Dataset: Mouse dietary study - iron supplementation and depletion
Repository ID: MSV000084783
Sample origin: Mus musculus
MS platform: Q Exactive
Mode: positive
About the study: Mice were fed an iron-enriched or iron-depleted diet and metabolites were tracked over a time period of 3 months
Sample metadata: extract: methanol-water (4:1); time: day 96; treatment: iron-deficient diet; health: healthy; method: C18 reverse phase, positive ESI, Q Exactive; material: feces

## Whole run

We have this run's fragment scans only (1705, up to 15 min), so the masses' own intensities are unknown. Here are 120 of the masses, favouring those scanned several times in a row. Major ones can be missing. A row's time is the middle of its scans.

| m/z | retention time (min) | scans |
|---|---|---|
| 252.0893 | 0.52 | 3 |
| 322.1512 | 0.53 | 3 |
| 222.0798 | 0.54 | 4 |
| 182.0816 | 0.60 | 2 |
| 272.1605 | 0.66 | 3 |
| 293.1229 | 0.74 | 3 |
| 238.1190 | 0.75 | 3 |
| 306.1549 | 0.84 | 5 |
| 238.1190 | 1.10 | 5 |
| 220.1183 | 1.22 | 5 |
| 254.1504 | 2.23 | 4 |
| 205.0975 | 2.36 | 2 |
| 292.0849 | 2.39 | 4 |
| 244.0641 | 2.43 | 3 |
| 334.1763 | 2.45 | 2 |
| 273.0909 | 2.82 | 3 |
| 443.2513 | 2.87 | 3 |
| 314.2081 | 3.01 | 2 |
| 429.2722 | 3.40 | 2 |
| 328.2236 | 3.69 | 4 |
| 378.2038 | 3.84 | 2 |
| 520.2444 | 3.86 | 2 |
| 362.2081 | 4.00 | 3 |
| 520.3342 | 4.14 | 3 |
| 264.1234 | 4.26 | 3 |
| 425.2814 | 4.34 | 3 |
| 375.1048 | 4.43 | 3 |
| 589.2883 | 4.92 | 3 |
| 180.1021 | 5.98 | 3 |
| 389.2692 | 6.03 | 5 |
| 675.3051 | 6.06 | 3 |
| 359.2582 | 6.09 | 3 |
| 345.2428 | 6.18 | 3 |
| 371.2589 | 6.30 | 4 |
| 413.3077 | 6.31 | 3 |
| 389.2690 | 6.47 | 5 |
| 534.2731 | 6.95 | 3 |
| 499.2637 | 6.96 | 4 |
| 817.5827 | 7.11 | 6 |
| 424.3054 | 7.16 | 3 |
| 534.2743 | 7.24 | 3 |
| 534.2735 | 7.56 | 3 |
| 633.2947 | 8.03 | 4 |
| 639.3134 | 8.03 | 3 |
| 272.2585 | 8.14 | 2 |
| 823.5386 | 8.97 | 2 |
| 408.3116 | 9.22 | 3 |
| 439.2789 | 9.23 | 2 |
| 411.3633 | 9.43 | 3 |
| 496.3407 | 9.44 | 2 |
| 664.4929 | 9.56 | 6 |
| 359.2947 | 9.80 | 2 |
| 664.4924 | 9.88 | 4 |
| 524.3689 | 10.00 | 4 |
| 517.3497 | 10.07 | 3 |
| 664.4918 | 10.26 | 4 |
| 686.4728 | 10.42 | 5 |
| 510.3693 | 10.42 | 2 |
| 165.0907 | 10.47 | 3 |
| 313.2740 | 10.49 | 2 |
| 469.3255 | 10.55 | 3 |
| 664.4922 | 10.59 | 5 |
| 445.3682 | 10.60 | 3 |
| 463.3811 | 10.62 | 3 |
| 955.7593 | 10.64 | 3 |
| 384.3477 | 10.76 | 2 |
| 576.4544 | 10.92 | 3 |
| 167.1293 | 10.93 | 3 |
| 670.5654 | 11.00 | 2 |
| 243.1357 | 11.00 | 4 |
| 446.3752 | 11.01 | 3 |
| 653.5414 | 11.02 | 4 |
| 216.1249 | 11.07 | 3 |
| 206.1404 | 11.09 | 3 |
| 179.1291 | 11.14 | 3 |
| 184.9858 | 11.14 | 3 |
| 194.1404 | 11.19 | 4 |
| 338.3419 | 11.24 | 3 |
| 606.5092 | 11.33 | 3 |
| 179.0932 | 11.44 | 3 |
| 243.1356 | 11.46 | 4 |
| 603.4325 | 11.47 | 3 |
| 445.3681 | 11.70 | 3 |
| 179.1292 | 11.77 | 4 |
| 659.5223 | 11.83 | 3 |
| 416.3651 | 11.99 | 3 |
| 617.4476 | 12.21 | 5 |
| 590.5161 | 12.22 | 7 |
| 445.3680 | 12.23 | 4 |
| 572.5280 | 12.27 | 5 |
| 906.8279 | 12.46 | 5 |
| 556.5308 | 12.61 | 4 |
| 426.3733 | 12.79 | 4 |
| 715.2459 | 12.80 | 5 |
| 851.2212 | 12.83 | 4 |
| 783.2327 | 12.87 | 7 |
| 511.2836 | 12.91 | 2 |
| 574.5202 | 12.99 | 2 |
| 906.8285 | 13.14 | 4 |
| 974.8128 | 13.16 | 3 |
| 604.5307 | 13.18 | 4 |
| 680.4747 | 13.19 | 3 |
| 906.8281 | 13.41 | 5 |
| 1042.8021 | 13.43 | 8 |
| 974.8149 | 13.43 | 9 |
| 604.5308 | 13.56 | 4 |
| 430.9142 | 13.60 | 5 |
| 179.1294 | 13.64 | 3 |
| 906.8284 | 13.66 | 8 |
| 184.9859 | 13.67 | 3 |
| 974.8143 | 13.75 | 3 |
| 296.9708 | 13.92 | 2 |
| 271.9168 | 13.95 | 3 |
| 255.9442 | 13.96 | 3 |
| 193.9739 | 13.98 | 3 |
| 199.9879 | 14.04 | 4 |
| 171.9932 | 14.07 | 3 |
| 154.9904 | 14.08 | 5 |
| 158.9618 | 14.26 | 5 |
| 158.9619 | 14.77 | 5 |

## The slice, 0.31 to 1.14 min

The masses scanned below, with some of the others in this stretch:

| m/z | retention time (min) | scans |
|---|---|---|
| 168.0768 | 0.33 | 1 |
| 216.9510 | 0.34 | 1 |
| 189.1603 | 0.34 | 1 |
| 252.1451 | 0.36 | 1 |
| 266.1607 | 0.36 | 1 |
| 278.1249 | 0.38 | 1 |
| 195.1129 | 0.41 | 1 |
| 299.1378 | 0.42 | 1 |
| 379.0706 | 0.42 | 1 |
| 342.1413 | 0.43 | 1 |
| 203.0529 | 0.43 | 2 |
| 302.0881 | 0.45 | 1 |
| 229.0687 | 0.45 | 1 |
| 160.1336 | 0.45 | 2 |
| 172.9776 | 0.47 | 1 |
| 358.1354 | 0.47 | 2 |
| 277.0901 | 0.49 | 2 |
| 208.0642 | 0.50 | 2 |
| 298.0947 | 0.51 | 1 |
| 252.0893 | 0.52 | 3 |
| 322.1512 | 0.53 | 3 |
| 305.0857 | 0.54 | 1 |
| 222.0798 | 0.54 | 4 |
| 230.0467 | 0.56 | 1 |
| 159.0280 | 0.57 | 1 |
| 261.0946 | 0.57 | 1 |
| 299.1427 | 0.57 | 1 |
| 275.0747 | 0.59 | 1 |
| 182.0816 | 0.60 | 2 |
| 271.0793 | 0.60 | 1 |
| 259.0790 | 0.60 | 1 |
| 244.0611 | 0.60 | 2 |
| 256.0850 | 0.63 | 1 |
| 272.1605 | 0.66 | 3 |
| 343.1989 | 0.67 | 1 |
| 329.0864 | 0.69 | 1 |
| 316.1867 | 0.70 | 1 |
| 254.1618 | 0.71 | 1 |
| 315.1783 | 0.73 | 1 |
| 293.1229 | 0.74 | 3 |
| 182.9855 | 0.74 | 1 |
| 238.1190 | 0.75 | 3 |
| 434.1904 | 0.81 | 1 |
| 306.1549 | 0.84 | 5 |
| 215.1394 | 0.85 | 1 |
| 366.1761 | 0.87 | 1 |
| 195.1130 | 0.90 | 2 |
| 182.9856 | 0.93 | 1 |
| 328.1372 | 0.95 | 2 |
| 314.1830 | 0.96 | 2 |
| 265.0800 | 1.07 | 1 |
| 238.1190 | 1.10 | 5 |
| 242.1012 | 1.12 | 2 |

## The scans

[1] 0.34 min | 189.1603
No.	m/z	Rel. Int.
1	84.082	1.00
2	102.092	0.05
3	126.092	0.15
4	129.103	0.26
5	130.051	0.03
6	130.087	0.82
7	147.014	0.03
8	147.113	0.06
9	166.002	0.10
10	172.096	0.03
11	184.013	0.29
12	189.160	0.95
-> Composition C9H21N2O2+; not identified further.
Fragment ions: 84.082 C5H10N+ loss of C4H11NO2; 102.092 C5H12NO+ loss of C4H9NO; 126.092 C7H12NO+; 129.103 C6H13N2O+ loss of C3H8O; 130.087 C6H12NO2+ loss of C3H9N; 147.113 C6H15N2O2+ loss of C3H6; 189.160 C9H21N2O2+ (precursor)

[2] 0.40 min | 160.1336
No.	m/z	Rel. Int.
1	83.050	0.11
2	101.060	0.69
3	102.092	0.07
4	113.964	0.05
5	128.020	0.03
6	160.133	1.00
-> Composition C8H18NO2+; not identified further.
Fragment ions: 83.050 C5H7O+; 101.060 C5H9O2+ loss of C3H9N; 102.092 C5H12NO+ loss of C3H6O; 160.133 C8H18NO2+ (precursor)

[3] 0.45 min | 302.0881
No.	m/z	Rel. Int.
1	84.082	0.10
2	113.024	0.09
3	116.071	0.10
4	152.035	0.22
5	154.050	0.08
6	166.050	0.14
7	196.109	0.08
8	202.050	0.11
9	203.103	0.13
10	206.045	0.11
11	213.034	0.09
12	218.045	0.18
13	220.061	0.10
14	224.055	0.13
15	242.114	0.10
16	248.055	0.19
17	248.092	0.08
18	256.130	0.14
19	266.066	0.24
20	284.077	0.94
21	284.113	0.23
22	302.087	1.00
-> Tentative composition C12H16NO8+.
Fragment ions: 84.082 C5H10N+; 113.024 C5H5O3+ loss of C7H11NO5; 116.071 C5H10NO2+ loss of C7H6O6; 152.035 C7H6NO3+ loss of C5H10O5; 154.050 C7H8NO3+ loss of C5H8O5; 166.050 C8H8NO3+ loss of C4H8O5; 202.050 C11H8NO3+; 206.045 C10H8NO4+; 218.045 C11H8NO4+; 220.061 C11H10NO4+; 224.055 C10H10NO5+ loss of C2H6O3; 248.055 C12H10NO5+ loss of 3 H2O; 266.066 C12H12NO6+ loss of 2 H2O; 284.077 C12H14NO7+ loss of H2O; 302.087 C12H16NO8+ (precursor)

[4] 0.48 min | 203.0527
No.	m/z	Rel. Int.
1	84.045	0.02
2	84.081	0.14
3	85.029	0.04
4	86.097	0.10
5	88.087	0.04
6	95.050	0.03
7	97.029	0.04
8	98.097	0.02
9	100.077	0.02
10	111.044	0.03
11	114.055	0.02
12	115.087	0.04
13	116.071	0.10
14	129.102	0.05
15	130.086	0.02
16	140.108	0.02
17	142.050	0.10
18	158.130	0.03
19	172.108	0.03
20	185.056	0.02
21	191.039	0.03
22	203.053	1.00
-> Low-mass fragments fit 84.045 C4H6NO+. Often a marker: 84.045 (glutamate or glutamine fragment); isomers are possible. No confident formula. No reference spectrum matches.

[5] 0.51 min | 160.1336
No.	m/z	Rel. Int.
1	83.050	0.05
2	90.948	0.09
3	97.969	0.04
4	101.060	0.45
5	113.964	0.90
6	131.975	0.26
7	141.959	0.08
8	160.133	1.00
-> Tentative composition C8H18NO2+.

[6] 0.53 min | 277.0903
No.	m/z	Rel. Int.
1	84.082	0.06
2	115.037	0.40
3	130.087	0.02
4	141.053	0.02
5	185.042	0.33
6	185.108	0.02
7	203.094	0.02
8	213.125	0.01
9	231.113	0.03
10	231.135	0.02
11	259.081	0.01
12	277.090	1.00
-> Precursor loses C6H10O5 to 115.037. Low-mass fragments fit 84.082 C5H10N+. No confident formula. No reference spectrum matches.

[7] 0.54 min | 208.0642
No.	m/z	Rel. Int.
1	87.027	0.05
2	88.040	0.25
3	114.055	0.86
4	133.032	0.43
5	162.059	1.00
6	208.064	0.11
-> [M+H]+ of C7H13NO4S, probably 2-(carboxymethylamino)-4-methylsulfanylbutanoic acid, CSCCC(NCC(=O)O)C(=O)O. Likely class: Carboxylic acids and derivatives.
Structure candidates for C7H13NO4S [M+H]+, most likely first: 2-(carboxymethylamino)-4-methylsulfanylbutanoic acid, CSCCC(NCC(=O)O)C(=O)O (0.74); something else (0.26)
Fragment ions: 87.027 C4H7S+ loss of C3H7NO4; 88.040 C3H6NO2+ loss of C4H8O2S; 114.055 C5H8NO2+ loss of C2H6O2S; 133.032 C5H9O2S+ (piece *C(CCSC)C(=O)O); 162.059 C6H12NO2S+ loss of CH2O2; 208.064 C7H14NO4S+ (precursor)

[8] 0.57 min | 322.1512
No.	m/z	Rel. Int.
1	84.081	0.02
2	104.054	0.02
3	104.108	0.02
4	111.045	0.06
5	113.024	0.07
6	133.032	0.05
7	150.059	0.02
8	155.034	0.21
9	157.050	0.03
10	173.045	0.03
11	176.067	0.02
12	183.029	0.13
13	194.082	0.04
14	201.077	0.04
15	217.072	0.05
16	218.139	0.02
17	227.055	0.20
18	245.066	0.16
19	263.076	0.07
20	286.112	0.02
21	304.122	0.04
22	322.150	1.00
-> Tentative composition C13H24NO8+.
Fragment ions: 84.081 C5H10N+; 104.108 C5H14NO+; 111.045 C6H7O2+; 113.024 C5H5O3+; 155.034 C7H7O4+; 157.050 C7H9O4+ loss of C6H15NO4; 173.045 C7H9O5+ loss of C6H15NO3; 194.082 C10H12NO3+; 201.077 C9H13O5+ loss of C4H11NO3; 217.072 C9H13O6+ loss of C4H11NO2; 218.139 C10H20NO4+ loss of C3H4O4; 227.055 C10H11O6+; 245.066 C10H13O7+; 263.076 C10H15O8+ loss of C3H9N; 322.150 C13H24NO8+ (precursor)

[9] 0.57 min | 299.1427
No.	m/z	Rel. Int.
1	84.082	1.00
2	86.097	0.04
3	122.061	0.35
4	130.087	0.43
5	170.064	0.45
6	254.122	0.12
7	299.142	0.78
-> Precursor loses CH3NO to 254.122. Ranked ion formulas (unconfirmed): C14H23N2O3S+, score 0.86. If right, neutral C14H22N2O3S, [M+H]+. Under C14H23N2O3S+: peaks explained: 254.122 C13H20NO2S+, 170.064 C8H12NOS+, 130.087 C6H12NO2+, 122.061 C7H8NO+, 84.082 C5H10N+. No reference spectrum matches.

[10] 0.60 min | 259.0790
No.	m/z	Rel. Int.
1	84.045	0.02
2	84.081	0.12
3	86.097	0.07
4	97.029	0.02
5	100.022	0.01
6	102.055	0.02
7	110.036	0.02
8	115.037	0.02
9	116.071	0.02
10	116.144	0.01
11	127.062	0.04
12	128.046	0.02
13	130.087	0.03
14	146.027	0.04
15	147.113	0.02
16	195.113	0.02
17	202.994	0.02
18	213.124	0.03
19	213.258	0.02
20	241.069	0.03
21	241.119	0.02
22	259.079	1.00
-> Precursor loses H2O to 241.069. Low-mass fragments fit 116.071 C5H10NO2+, 102.055 C4H8NO2+, 97.029 C5H5O2+, 84.081 C5H10N+, 84.045 C4H6NO+. Often a marker: 84.081 (lysine or pipecolate immonium), 84.045 (glutamate or glutamine fragment); isomers are possible. No confident formula. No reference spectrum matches.

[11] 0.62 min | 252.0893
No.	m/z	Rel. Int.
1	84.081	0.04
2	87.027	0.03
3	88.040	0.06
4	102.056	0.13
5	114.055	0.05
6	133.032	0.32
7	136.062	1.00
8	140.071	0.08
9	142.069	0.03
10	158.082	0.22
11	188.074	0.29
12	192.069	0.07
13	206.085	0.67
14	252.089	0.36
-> Likely formula C9H17NO5S ([M+H]+, ion C9H18NO5S+). This scan alone may not settle the call.
Structure candidates for C9H17NO5S [M+H]+, most likely first: CSCCC(NC(C(=O)O)C(C)O)C(=O)O (in silico) (0.11); CSCCC(NC(CCO)C(=O)O)C(=O)O (in silico) (0.04); something else (0.85)
Fragment ions: 84.081 C5H10N+ loss of C4H8O5S; 88.040 C3H6NO2+ loss of C6H12O3S; 102.056 C4H8NO2+ loss of C5H10O3S; 114.055 C5H8NO2+ loss of C4H10O3S; 133.032 C5H9O2S+ loss of C4H9NO3; 140.071 C7H10NO2+; 158.082 C7H12NO3+ loss of C2H6O2S; 188.074 C8H14NO2S+ loss of CH2O2 + H2O; 192.069 C7H14NO3S+ loss of C2H4O2; 206.085 C8H16NO3S+ loss of CH2O2; 252.089 C9H18NO5S+ (precursor)

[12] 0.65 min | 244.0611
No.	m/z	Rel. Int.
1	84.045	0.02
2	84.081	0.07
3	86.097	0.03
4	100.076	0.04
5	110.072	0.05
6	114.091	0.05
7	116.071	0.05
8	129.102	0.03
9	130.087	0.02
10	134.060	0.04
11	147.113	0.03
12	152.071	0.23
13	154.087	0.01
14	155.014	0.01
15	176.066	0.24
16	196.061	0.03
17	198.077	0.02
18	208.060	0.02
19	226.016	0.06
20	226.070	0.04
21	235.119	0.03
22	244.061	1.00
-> Low-mass fragments fit 110.072 C5H8N3+. Often a marker: 110.072 (histidine immonium); isomers are possible. No confident formula. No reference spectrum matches.

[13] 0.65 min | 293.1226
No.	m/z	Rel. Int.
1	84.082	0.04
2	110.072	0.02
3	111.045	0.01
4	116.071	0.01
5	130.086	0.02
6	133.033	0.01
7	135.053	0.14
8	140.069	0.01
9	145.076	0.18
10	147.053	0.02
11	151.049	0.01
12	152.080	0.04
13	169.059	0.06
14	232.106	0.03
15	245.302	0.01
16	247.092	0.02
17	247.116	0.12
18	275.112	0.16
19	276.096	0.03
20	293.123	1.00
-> Likely formula C11H18N4O4 ([M+Na]+, ion C11H18N4NaO4+). Likely class: Carboxylic acids and derivatives. This scan alone may not settle the call.
Fragment ions: 84.082 C5H10N+; 110.072 C5H8N3+ loss of C6H10NNaO4; 111.045 C6H7O2+ loss of C5H11N4NaO2; 116.071 C5H10NO2+ loss of C6H8N3NaO2; 130.086 C6H12NO2+ loss of C5H6N3NaO2; 135.053 C5H8N2NaO+ loss of C6H10N2O3; 140.069 C5H11NNaO2+ loss of C6H7N3O2; 145.076 C9H9N2+; 147.053 C6H8N2NaO+ loss of C5H10N2O3; 152.080 C5H11N3NaO+ loss of C6H7NO3; 169.059 C5H10N2NaO3+ loss of C6H8N2O; 232.106 C10H15N3NaO2+ loss of CH3NO2; 247.116 C10H16N4NaO2+ loss of CH2O2; 275.112 C11H16N4NaO3+ loss of H2O; 276.096 C11H15N3NaO4+ loss of NH3; 293.123 C11H18N4NaO4+ (precursor)

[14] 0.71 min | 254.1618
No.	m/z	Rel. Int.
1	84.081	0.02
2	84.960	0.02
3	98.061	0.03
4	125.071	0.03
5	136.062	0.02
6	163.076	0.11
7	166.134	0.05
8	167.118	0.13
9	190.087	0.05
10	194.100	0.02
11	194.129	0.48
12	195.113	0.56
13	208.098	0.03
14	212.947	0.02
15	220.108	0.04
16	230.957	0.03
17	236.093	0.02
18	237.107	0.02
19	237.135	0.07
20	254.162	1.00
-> [M+H]+ of C11H19N5O2; a weak lead is Verpacamide A, NC(N)=NCCCC1NC(=O)C2CCCN2C1=O or something close to it. Likely class: Carboxylic acids and derivatives.
Fragment ions: 84.081 C5H10N+ loss of C6H10N4O2; 98.061 C5H8NO+ loss of C6H12N4O; 125.071 C6H9N2O+ loss of C5H11N3O; 136.062 C5H6N5+ loss of C6H14O2; 166.134 C9H16N3+ loss of C2H4N2O2; 167.118 C9H15N2O+ loss of C2H5N3O; 194.129 C10H16N3O+ loss of CH4N2O; 195.113 C10H15N2O2+ loss of CH5N3; 237.135 C11H17N4O2+ loss of NH3; 254.162 C11H20N5O2+ (precursor)

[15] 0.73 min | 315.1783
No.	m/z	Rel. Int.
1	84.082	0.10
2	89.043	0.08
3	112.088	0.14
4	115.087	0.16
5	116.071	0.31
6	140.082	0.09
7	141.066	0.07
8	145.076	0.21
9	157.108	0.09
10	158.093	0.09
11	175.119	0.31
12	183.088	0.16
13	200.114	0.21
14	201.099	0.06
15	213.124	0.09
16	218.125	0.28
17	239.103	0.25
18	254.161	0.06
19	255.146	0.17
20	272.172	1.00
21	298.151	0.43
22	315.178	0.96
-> Likely formula C12H22N6O4 ([M+H]+, ion C12H23N6O4+). Likely class: Polypeptides.
Fragment ions: 84.082 C5H10N+; 112.088 C5H10N3+; 115.087 C5H11N2O+; 116.071 C5H10NO2+ loss of C7H13N5O2; 140.082 C6H10N3O+ loss of C6H13N3O3; 141.066 C6H9N2O2+ loss of C6H14N4O2; 145.076 C9H9N2+; 157.108 C6H13N4O+ loss of C6H10N2O3; 158.093 C6H12N3O2+ loss of C6H11N3O2; 175.119 C6H15N4O2+ loss of C6H8N2O2; 183.088 C7H11N4O2+ loss of C5H12N2O2; 200.114 C7H14N5O2+ loss of C5H9NO2; 201.099 C7H13N4O3+ loss of C5H10N2O; 213.124 C10H17N2O3+ loss of C2H6N4O; 218.125 C7H16N5O3+ loss of C5H7NO; 254.161 C11H20N5O2+ loss of CH3NO2; 255.146 C11H19N4O3+ loss of CH4N2O; 272.172 C11H22N5O3+ loss of HNCO; 298.151 C12H20N5O4+ loss of NH3; 315.178 C12H23N6O4+ (precursor)

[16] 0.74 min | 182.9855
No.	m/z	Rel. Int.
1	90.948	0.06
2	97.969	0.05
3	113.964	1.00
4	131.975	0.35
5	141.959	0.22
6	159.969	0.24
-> Reads as inorganic or metal-containing ion.

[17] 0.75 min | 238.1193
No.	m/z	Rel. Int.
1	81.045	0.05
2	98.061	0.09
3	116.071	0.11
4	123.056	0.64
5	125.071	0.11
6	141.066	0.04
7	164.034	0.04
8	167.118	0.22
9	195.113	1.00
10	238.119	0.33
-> Likely formula C11H15N3O3 ([M+H]+, ion C11H16N3O3+).
Structure candidates for C11H15N3O3 [M+H]+, most likely first: O=C(O)C1CCCN1C(=O)CCc1c[nH]cn1 (in silico) (0.20); something else (0.80)
Fragment ions: 81.045 C4H5N2+ loss of C7H11NO3; 98.061 C5H8NO+ loss of C6H8N2O2; 116.071 C5H10NO2+ loss of C6H6N2O; 123.056 C6H7N2O+ loss of C5H9NO2; 125.071 C6H9N2O+ loss of C5H7NO2; 141.066 C6H9N2O2+ loss of C5H7NO; 164.034 C8H6NO3+ loss of C3H10N2; 167.118 C9H15N2O+ loss of C2HNO2; 195.113 C10H15N2O2+ loss of HNCO; 238.119 C11H16N3O3+ (precursor)

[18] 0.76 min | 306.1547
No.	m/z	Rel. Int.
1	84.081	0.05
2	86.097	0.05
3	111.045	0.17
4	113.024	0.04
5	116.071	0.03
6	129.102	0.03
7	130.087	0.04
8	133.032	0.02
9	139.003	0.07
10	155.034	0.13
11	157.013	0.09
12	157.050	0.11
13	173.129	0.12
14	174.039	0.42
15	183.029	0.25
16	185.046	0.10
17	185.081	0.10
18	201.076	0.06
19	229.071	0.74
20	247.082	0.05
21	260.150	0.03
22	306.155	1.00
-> Tentative composition C13H24NO7+.
Fragment ions: 84.081 C5H10N+; 86.097 C5H12N+; 111.045 C6H7O2+ loss of C7H17NO5; 113.024 C5H5O3+ loss of C8H19NO4; 130.087 C6H12NO2+ loss of C7H12O5; 155.034 C7H7O4+; 157.013 C6H5O5+; 157.050 C7H9O4+ loss of C6H15NO3; 185.081 C9H13O4+ loss of C4H11NO3; 201.076 C9H13O5+ loss of C4H11NO2; 229.071 C10H13O6+; 247.082 C10H15O7+ loss of C3H9N; 306.155 C13H24NO7+ (precursor)

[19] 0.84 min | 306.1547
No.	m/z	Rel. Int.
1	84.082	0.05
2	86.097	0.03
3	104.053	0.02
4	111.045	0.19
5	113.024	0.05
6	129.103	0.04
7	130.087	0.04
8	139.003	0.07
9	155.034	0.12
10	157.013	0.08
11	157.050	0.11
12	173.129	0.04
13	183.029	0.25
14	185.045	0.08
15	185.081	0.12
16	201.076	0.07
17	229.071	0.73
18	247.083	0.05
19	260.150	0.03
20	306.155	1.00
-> Tentative composition C13H24NO7+.
Fragment ions: 84.082 C5H10N+; 111.045 C6H7O2+ loss of C7H17NO5; 113.024 C5H5O3+ loss of C8H19NO4; 130.087 C6H12NO2+ loss of C7H12O5; 155.034 C7H7O4+; 157.013 C6H5O5+; 157.050 C7H9O4+ loss of C6H15NO3; 185.081 C9H13O4+ loss of C4H11NO3; 201.076 C9H13O5+ loss of C4H11NO2; 229.071 C10H13O6+; 247.083 C10H15O7+ loss of C3H9N; 260.150 C12H22NO5+ loss of CH2O2; 306.155 C13H24NO7+ (precursor)

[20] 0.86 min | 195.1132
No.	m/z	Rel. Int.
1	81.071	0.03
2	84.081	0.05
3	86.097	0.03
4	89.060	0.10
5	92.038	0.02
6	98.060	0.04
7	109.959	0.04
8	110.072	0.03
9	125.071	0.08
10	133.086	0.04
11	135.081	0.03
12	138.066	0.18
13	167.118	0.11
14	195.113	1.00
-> Tentative composition C10H15N2O2+. May be an in-source fragment.
Fragment ions: 81.071 C6H9+ loss of C4H6N2O2; 84.081 C5H10N+ loss of C5H5NO2; 86.097 C5H12N+ loss of C5H3NO2; 98.060 C5H8NO+ loss of C5H7NO; 125.071 C6H9N2O+ loss of C4H6O; 135.081 C9H11O+ loss of CH4N2O; 167.118 C9H15N2O+ loss of CO; 195.113 C10H15N2O2+ (precursor)

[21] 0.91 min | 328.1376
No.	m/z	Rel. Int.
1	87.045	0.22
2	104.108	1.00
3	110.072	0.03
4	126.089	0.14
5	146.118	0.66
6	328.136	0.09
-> Tentative composition C13H23NNaO7+. Another ion of the same compound would help confirm this.
Fragment ions: 87.045 C4H7O2+; 104.108 C5H14NO+; 126.089 C5H13NNaO+; 146.118 C7H16NO2+ loss of C6H7NaO5; 328.136 C13H23NNaO7+ (precursor)

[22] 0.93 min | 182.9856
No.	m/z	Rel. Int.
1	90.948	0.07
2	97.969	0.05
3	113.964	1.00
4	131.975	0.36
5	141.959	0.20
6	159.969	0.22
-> Reads as inorganic or metal-containing ion.

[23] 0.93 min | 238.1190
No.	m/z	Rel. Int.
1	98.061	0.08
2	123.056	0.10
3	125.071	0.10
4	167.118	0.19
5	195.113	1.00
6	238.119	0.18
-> Tentative composition C11H16N3O3+. This scan alone may not settle the call.
Fragment ions: 98.061 C5H8NO+ loss of C6H8N2O2; 123.056 C6H7N2O+ loss of C5H9NO2; 125.071 C6H9N2O+ loss of C5H7NO2; 167.118 C9H15N2O+ loss of C2HNO2; 195.113 C10H15N2O2+ loss of HNCO; 238.119 C11H16N3O3+ (precursor)

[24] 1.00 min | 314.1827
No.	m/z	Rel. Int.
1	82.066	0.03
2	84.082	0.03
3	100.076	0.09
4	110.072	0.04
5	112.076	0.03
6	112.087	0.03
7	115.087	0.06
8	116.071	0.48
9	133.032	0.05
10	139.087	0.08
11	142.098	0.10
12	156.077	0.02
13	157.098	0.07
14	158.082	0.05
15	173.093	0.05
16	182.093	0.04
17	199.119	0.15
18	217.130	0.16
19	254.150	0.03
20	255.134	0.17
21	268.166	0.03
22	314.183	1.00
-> Likely formula C13H23N5O4 ([M+H]+, ion C13H24N5O4+).
Structure candidates for C13H23N5O4 [M+H]+, most likely first: NC(N)=NCCCCC(=O)NCC(=O)N1CCCC1C(=O)O (in silico) (0.20); something else (0.80)
Fragment ions: 82.066 C5H8N+; 84.082 C5H10N+; 100.076 C5H10NO+; 110.072 C5H8N3+; 112.076 C6H10NO+; 112.087 C5H10N3+; 115.087 C5H11N2O+ loss of C8H13N3O3; 116.071 C5H10NO2+ loss of C8H14N4O2; 139.087 C7H11N2O+ loss of C6H13N3O3; 142.098 C6H12N3O+ loss of C7H12N2O3; 156.077 C6H10N3O2+ loss of C7H14N2O2; 157.098 C7H13N2O2+ loss of C6H11N3O2; 158.082 C7H12NO3+ loss of C6H12N4O; 173.093 C7H13N2O3+ loss of C6H11N3O; 182.093 C8H12N3O2+ loss of C5H12N2O2; 199.119 C8H15N4O2+ loss of C5H9NO2; 217.130 C8H17N4O3+ loss of C5H7NO; 254.150 C12H20N3O3+ loss of CH4N2O; 255.134 C12H19N2O4+ loss of CH5N3; 314.183 C13H24N5O4+ (precursor)

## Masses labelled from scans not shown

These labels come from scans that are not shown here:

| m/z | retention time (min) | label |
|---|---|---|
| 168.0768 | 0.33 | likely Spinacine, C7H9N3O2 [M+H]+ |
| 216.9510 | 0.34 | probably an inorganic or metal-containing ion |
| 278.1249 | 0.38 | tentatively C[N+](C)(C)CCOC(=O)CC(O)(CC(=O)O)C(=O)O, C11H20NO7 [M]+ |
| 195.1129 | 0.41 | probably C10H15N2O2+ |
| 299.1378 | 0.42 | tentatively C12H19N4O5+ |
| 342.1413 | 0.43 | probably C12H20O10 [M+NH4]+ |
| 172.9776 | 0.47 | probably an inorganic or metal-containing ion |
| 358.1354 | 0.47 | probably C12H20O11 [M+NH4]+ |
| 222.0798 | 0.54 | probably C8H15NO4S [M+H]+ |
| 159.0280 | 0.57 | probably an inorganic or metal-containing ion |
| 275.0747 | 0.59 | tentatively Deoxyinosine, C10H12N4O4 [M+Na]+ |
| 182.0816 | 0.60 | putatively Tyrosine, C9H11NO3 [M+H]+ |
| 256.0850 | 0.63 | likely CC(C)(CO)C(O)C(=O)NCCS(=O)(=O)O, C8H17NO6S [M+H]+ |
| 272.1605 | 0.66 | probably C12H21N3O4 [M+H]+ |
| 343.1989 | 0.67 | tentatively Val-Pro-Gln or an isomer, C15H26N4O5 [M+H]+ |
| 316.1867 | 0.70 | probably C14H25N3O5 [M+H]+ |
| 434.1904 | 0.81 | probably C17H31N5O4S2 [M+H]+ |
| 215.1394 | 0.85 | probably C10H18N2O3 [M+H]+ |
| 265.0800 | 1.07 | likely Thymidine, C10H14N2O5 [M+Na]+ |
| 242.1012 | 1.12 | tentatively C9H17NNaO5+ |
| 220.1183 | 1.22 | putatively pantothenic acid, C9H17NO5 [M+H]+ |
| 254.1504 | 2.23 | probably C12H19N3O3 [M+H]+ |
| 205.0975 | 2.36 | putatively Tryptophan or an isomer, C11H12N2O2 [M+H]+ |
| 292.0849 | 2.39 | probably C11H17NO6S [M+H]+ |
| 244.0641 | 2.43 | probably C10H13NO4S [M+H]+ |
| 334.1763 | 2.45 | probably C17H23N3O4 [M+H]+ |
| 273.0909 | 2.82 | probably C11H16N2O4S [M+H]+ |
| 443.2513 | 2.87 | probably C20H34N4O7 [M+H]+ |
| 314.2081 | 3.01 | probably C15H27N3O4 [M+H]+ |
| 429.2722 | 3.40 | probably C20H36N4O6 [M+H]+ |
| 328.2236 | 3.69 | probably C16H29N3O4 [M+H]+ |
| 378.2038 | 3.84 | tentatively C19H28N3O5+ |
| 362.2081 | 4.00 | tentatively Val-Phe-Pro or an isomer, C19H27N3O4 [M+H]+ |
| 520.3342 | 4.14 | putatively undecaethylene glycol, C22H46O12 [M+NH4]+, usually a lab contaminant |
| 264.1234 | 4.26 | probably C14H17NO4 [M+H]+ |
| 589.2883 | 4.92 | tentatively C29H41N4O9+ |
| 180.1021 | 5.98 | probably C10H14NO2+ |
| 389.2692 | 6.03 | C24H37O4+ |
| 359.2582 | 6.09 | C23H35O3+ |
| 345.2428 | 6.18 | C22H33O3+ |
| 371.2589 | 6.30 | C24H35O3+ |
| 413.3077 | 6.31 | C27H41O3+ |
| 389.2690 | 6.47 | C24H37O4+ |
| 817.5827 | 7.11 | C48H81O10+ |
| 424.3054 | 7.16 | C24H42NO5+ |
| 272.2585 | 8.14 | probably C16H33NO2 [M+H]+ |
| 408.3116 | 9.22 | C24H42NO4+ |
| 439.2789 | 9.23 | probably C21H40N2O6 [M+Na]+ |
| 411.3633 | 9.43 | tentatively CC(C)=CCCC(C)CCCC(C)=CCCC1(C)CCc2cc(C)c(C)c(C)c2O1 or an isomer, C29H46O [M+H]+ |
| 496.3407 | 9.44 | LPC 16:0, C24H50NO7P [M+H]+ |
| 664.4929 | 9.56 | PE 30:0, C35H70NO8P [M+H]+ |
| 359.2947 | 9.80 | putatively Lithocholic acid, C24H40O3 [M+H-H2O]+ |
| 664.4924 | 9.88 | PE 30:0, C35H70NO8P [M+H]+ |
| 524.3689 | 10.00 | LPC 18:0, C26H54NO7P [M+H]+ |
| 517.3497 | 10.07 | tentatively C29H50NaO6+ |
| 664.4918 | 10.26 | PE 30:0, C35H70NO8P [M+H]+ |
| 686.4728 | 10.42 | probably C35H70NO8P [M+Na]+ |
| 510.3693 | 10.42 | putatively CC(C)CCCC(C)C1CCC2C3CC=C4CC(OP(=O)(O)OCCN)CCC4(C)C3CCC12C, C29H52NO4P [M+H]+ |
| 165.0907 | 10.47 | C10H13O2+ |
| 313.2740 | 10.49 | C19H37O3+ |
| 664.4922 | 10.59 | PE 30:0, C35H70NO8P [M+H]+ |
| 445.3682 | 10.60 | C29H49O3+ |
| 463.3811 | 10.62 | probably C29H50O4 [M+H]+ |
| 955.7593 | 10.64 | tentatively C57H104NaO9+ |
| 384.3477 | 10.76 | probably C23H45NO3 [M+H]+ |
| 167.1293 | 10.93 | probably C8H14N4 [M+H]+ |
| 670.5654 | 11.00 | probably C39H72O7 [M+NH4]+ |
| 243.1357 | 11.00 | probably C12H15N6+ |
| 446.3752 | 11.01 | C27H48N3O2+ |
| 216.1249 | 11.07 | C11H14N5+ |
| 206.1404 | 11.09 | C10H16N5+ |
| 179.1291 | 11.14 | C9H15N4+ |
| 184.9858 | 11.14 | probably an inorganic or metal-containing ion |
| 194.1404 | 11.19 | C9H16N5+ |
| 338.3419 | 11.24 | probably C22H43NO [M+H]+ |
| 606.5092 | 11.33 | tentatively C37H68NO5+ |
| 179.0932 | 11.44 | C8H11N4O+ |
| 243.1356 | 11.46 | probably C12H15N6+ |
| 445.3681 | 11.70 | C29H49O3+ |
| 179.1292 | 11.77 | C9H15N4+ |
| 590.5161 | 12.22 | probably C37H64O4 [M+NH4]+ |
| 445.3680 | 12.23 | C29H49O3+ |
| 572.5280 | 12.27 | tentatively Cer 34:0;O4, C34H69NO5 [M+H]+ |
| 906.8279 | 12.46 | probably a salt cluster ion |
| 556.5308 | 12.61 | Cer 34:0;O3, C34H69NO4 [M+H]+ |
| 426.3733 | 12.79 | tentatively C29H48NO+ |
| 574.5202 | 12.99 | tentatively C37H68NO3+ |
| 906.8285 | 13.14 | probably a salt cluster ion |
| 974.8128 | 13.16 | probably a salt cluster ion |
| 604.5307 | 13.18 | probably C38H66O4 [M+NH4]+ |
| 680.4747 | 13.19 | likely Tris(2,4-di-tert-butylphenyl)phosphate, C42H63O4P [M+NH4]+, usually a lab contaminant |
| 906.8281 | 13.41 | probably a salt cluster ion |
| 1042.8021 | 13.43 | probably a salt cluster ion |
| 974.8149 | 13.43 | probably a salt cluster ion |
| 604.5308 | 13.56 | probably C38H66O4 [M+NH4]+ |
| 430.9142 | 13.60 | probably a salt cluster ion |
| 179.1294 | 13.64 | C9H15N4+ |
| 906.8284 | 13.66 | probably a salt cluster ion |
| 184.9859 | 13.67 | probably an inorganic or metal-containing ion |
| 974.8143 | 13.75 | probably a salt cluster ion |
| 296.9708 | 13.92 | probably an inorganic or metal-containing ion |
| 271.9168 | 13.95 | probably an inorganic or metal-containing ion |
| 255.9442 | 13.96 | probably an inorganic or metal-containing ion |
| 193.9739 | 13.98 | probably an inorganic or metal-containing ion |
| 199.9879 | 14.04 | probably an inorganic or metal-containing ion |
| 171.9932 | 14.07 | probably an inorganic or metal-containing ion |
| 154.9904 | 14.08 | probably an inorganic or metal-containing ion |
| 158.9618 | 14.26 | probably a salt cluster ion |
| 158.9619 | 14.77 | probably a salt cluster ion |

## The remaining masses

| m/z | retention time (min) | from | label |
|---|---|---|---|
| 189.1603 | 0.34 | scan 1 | C9H21N2O2+ |
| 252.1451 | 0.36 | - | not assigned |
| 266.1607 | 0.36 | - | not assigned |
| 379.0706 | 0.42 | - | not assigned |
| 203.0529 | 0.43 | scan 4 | not assigned |
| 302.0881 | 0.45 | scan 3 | tentatively C12H16NO8+ |
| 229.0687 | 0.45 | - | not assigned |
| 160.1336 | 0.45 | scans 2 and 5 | C8H18NO2+ |
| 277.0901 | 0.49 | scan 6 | not assigned |
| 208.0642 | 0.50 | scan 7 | likely 2-(carboxymethylamino)-4-methylsulfanylbutanoic acid, C7H13NO4S [M+H]+ |
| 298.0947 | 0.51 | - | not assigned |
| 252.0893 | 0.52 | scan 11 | probably C9H17NO5S [M+H]+ |
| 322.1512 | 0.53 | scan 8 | tentatively C13H24NO8+ |
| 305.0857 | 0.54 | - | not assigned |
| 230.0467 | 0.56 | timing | probably [M+Na]+ of the molecule that gives 208.0642 (C7H13NO4S) |
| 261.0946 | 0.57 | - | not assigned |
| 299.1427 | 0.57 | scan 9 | not assigned |
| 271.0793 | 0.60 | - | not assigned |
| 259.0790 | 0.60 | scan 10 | not assigned |
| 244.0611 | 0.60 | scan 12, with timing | probably [M+Na]+ of the molecule that gives 222.0798 (C8H15NO4S) |
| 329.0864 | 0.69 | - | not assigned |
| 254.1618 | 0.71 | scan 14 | tentatively Verpacamide A or an isomer, C11H19N5O2 [M+H]+ |
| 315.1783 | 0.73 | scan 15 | probably C12H22N6O4 [M+H]+ |
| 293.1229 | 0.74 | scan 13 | probably C11H18N4O4 [M+Na]+ |
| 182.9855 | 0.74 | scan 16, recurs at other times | probably an inorganic or metal-containing ion (perhaps background, or a peak's tail) |
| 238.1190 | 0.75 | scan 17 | probably C11H15N3O3 [M+H]+ |
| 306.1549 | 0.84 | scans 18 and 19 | tentatively C13H24NO7+ |
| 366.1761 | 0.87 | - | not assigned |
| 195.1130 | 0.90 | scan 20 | tentatively C10H15N2O2+ |
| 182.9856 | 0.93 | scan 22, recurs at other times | probably an inorganic or metal-containing ion (perhaps background, or a peak's tail) |
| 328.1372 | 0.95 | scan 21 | tentatively C13H23NNaO7+ |
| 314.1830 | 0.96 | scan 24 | probably C13H23N5O4 [M+H]+ |
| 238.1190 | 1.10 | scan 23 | tentatively C11H16N3O3+ |
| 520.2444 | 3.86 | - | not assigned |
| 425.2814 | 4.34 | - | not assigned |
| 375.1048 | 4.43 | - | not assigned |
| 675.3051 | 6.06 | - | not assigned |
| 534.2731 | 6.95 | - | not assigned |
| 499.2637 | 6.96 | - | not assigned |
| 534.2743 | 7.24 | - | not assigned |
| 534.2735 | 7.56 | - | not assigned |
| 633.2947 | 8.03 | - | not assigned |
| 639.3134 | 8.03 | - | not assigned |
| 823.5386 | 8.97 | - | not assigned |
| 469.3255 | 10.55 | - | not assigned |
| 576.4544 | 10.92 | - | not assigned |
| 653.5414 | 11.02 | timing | probably [M+H]+ of the molecule that gives 670.5654 (C39H72O7) |
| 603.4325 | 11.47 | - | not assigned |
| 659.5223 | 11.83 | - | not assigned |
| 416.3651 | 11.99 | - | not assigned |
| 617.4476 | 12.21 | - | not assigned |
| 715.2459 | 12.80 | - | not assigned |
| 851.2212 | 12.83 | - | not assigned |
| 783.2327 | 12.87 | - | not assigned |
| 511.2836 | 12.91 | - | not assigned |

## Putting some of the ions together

- At 0.50 min, 2 masses probably come from one molecule, likely 2-(carboxymethylamino)-4-methylsulfanylbutanoic acid (C7H13NO4S): 208.0642 [M+H]+ and 230.0467 [M+Na]+.
- At 0.54 min, 2 masses probably come from one molecule, C8H15NO4S: 222.0798 [M+H]+ and 244.0611 [M+Na]+.
- At 11.00 min, 2 masses probably come from one molecule, C39H72O7: 670.5654 [M+NH4]+ and 653.5414 [M+H]+.